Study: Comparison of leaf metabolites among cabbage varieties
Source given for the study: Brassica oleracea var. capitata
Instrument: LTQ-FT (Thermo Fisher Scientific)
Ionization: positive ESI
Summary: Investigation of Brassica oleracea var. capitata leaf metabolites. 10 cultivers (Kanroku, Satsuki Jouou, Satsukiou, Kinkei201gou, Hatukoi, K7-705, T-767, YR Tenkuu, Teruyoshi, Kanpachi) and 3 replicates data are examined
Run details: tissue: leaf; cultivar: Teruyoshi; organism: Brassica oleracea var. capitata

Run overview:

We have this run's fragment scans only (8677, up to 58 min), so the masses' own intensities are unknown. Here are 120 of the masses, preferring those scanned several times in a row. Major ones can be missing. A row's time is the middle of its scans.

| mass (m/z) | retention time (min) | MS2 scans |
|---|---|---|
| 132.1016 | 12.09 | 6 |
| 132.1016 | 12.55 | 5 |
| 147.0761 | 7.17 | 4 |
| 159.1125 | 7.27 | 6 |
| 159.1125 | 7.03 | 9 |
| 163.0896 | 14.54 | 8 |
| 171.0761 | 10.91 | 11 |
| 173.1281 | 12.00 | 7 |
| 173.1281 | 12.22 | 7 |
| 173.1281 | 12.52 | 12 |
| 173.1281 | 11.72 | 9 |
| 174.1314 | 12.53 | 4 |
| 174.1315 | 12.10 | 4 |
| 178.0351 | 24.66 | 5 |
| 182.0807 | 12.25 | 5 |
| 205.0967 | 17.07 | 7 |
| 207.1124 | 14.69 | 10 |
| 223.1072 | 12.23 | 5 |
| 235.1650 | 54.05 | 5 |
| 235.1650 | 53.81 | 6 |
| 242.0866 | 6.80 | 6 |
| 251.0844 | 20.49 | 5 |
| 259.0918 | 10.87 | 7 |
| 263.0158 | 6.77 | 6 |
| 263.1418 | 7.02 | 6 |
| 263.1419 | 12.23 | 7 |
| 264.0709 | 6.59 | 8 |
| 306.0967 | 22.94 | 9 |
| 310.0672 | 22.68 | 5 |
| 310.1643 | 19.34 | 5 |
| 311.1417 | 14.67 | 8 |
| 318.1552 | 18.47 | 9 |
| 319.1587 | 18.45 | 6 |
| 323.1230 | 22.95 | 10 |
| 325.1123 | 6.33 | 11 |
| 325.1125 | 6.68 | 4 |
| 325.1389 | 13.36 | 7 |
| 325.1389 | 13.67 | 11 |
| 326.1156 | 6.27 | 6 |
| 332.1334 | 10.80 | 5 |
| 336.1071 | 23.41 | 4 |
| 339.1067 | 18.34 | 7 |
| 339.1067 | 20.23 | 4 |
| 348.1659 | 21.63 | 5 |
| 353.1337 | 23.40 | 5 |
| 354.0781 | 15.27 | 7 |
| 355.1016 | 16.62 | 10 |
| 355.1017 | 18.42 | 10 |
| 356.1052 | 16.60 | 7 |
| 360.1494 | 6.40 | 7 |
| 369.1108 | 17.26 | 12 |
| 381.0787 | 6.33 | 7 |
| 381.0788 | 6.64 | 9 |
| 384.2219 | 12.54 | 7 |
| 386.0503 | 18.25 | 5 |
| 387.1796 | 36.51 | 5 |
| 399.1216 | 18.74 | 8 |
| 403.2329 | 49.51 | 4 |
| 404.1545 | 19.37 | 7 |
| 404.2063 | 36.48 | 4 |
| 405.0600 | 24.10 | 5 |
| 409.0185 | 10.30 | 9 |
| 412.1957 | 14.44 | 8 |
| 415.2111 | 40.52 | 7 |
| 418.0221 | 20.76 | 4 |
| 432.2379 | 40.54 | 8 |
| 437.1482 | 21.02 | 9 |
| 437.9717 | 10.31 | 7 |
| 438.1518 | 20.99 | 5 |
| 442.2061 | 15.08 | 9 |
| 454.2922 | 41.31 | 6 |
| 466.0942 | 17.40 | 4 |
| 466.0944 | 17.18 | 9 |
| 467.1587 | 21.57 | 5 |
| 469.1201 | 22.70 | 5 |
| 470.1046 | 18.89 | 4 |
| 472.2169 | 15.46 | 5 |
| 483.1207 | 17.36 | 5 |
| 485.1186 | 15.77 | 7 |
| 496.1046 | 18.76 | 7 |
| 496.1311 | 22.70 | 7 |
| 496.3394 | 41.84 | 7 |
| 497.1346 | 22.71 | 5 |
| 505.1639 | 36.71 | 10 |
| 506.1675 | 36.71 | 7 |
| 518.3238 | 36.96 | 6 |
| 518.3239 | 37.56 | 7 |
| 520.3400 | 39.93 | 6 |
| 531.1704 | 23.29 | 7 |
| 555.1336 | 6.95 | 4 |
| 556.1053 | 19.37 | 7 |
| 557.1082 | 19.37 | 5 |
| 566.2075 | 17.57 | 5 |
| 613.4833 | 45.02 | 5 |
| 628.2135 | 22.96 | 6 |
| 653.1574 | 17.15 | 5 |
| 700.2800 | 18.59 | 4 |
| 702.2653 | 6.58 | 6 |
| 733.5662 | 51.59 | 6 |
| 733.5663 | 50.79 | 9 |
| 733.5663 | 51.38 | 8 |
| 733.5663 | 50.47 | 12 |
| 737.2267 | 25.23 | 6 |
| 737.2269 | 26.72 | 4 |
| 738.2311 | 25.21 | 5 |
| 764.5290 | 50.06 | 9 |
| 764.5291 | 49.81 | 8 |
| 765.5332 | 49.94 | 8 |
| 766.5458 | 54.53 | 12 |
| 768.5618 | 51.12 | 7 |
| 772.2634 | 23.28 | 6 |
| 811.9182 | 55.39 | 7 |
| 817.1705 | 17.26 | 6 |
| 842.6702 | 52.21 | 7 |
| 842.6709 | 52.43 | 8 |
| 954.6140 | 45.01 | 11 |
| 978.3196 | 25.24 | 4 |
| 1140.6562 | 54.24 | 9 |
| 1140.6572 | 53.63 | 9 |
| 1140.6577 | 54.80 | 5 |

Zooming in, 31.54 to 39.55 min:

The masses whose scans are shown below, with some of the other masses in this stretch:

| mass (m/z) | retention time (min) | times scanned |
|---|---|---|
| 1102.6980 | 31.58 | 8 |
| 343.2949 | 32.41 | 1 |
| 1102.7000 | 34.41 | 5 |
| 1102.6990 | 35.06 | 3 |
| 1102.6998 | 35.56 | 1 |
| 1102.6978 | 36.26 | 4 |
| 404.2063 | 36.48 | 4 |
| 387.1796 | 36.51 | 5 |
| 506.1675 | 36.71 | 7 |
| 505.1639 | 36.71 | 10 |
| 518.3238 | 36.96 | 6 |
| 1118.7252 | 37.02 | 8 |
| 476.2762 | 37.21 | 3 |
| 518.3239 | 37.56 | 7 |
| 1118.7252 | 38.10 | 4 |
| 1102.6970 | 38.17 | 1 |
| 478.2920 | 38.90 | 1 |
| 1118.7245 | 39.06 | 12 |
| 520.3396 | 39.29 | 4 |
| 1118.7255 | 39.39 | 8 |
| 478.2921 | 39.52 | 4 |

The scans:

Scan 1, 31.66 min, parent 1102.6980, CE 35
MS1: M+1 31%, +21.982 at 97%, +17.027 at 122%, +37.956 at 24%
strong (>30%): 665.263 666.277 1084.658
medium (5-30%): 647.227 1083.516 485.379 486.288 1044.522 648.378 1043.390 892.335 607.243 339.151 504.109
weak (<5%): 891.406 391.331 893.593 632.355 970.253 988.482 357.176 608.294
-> Tentatively Aureobasidin A, CCC(C)C1NC(=O)C2CCCN2C(=O)C(Cc2ccccc2)N(C)C(=O)C(Cc2ccccc2)NC(=O)C(C(C)C)N(C)C(=O)C(C(C)CC)OC(=O)C(C(C)(C)O)N(C)C(=O)C(CC(C)C)NC(=O)C(C(C)C)N(C)C1=O or a related isomer (C60H92N8O11, [M+H]+). What was isolated is the M+1 isotope of that ion. Confidence 0.52.

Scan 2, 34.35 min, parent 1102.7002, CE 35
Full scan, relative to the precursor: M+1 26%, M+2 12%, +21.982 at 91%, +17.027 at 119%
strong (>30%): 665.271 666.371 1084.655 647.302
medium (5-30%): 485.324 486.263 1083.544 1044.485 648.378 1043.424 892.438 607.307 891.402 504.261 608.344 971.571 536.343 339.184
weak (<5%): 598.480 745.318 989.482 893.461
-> Tentatively Aureobasidin A, CCC(C)C1NC(=O)C2CCCN2C(=O)C(Cc2ccccc2)N(C)C(=O)C(Cc2ccccc2)NC(=O)C(C(C)C)N(C)C(=O)C(C(C)CC)OC(=O)C(C(C)(C)O)N(C)C(=O)C(CC(C)C)NC(=O)C(C(C)C)N(C)C1=O or a related isomer (C60H92N8O11, [M+H]+). What was isolated is the M+1 isotope of that ion. Confidence 0.52.

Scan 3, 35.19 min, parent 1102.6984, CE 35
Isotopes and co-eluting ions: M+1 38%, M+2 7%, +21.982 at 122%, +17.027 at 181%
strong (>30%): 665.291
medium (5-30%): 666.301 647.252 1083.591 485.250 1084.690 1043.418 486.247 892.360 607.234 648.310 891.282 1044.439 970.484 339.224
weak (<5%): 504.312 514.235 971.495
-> Tentatively Aureobasidin A, CCC(C)C1NC(=O)C2CCCN2C(=O)C(Cc2ccccc2)N(C)C(=O)C(Cc2ccccc2)NC(=O)C(C(C)C)N(C)C(=O)C(C(C)CC)OC(=O)C(C(C)(C)O)N(C)C(=O)C(CC(C)C)NC(=O)C(C(C)C)N(C)C1=O or a related isomer (C60H92N8O11, [M+H]+). What was isolated is the M+1 isotope of that ion. Confidence 0.52.

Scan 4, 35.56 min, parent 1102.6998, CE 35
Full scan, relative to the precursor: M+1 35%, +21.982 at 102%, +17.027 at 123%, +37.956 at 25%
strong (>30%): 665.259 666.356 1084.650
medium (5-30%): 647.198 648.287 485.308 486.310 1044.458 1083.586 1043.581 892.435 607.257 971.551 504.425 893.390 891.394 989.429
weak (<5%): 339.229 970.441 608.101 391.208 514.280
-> Tentatively Aureobasidin A, CCC(C)C1NC(=O)C2CCCN2C(=O)C(Cc2ccccc2)N(C)C(=O)C(Cc2ccccc2)NC(=O)C(C(C)C)N(C)C(=O)C(C(C)CC)OC(=O)C(C(C)(C)O)N(C)C(=O)C(CC(C)C)NC(=O)C(C(C)C)N(C)C1=O or a related isomer (C60H92N8O11, [M+H]+). What was isolated is the M+1 isotope of that ion. Confidence 0.52.

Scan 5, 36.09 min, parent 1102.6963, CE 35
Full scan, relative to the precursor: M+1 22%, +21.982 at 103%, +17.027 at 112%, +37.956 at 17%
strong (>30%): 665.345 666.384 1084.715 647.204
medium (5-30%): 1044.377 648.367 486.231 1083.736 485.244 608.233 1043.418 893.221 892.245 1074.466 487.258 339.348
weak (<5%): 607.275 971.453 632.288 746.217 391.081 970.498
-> Tentatively Aureobasidin A, CCC(C)C1NC(=O)C2CCCN2C(=O)C(Cc2ccccc2)N(C)C(=O)C(Cc2ccccc2)NC(=O)C(C(C)C)N(C)C(=O)C(C(C)CC)OC(=O)C(C(C)(C)O)N(C)C(=O)C(CC(C)C)NC(=O)C(C(C)C)N(C)C1=O or a related isomer (C60H92N8O11, [M+H]+). What was isolated is the M+1 isotope of that ion. Confidence 0.52.

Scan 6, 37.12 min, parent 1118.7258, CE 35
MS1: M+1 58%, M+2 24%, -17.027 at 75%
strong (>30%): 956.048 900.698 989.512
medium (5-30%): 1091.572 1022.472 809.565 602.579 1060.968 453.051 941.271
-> Best ion formula, uncertain: C60H96N9O11+. Another ion of the same compound would help confirm this. Much of the strong signal is not assigned to this ion.

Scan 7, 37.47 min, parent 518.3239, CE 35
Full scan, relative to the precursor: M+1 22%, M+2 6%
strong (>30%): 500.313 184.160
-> Best ion formula, uncertain: C26H49NO7P+. This scan alone may not settle the call. Confidence 0.69.
Peak assignments: 500.313 C26H47NO6P+ (H2O lost)

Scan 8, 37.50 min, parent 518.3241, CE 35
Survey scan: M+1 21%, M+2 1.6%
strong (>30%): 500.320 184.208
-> Best ion formula, uncertain: C26H49NO7P+. This scan alone may not settle the call.

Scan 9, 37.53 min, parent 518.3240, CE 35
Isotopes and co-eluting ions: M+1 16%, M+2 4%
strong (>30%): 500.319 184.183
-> Best ion formula, uncertain: C26H49NO7P+. This scan alone may not settle the call.

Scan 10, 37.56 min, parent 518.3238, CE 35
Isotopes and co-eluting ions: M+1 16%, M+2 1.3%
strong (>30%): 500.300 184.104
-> Best ion formula, uncertain: C26H49NO7P+. This scan alone may not settle the call. Much of the strong signal is not assigned to this ion.

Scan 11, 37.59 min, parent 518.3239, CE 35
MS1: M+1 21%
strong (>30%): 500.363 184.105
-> The ion is C26H49NO7P+. This scan alone may not settle the call. Much of the strong signal is not assigned to this ion.

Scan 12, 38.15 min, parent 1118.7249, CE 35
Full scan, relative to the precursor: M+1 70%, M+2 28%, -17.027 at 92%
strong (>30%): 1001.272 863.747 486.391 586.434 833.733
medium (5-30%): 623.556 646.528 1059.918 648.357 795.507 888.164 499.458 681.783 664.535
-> Best ion formula, uncertain: C60H96N9O11+. Another ion of the same compound would help confirm this.

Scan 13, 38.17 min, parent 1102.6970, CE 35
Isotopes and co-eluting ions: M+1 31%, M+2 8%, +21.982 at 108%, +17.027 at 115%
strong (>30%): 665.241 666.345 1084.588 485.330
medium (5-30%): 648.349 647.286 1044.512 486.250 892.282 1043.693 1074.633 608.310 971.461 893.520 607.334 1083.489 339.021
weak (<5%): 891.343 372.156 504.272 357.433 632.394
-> Tentatively Aureobasidin A, CCC(C)C1NC(=O)C2CCCN2C(=O)C(Cc2ccccc2)N(C)C(=O)C(Cc2ccccc2)NC(=O)C(C(C)C)N(C)C(=O)C(C(C)CC)OC(=O)C(C(C)(C)O)N(C)C(=O)C(CC(C)C)NC(=O)C(C(C)C)N(C)C1=O or a related isomer (C60H92N8O11, [M+H]+). What was isolated is the M+1 isotope of that ion. Confidence 0.52.

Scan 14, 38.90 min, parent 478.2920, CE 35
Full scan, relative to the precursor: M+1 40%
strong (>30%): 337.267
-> Best ion formula, uncertain: C23H45NO7P+. Confidence 0.65.

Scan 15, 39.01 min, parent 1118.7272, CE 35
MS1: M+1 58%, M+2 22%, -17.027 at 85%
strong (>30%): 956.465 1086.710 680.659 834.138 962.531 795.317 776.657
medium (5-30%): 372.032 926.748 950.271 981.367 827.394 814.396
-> Best ion formula, uncertain: C60H96N9O11+. Another ion of the same compound would help confirm this.

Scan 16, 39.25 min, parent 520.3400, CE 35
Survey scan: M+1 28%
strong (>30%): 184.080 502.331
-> Best ion formula, uncertain: C26H51NO7P+.

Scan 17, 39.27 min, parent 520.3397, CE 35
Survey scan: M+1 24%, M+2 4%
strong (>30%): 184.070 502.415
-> Best ion formula, uncertain: C26H51NO7P+.

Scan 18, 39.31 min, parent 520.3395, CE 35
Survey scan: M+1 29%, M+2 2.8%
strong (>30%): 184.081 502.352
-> Best ion formula, uncertain: C26H51NO7P+. This scan alone may not settle the call.

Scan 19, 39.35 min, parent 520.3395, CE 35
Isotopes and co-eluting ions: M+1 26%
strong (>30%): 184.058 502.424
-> Best ion formula, uncertain: C26H51NO7P+. This scan alone may not settle the call.

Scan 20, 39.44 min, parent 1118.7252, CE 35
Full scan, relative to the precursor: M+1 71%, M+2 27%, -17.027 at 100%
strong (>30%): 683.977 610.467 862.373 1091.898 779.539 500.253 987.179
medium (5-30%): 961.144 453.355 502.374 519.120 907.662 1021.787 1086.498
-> Best ion formula, uncertain: C60H96N9O11+. Another ion of the same compound would help confirm this. Much of the strong signal is not assigned to this ion.

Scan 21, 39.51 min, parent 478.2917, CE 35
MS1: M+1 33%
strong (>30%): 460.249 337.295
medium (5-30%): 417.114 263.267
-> Best ion formula, uncertain: C23H45NO7P+. This scan alone may not settle the call. Much of the strong signal is not assigned to this ion.

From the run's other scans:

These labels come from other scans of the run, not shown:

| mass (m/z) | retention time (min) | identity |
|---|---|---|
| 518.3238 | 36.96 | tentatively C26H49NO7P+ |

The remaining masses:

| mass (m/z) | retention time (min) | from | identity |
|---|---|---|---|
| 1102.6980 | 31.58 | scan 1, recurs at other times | perhaps an isotope peak of C60H93N8O11+ (perhaps background, or a peak's tail) |
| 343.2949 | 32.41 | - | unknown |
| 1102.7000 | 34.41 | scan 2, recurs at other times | perhaps an isotope peak of C60H93N8O11+ (perhaps background, or a peak's tail) |
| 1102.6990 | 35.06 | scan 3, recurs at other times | perhaps an isotope peak of C60H93N8O11+ (perhaps background, or a peak's tail) |
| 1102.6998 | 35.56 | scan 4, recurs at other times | perhaps an isotope peak of C60H93N8O11+ (perhaps background, or a peak's tail) |
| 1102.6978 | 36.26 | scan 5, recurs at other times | perhaps an isotope peak of C60H93N8O11+ (perhaps background, or a peak's tail) |
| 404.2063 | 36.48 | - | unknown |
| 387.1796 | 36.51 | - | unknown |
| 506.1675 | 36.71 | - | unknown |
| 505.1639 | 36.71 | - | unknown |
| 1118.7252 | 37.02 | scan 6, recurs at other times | tentatively C60H96N9O11+ (the spectrum may be mixed) (perhaps background, or a peak's tail) |
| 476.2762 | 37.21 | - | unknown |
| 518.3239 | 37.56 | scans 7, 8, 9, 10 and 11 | tentatively C26H49NO7P+ |
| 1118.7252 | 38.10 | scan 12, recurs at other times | tentatively C60H96N9O11+ (perhaps background, or a peak's tail) |
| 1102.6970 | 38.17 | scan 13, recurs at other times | perhaps an isotope peak of C60H93N8O11+ (perhaps background, or a peak's tail) |
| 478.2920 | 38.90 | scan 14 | tentatively C23H45NO7P+ |
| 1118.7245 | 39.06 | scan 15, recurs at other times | tentatively C60H96N9O11+ (perhaps background, or a peak's tail) |
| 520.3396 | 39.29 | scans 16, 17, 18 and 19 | tentatively C26H51NO7P+ |
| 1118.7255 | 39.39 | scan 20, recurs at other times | tentatively C60H96N9O11+ (the spectrum may be mixed) (perhaps background, or a peak's tail) |
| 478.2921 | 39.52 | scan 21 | tentatively C23H45NO7P+ (the spectrum may be mixed) |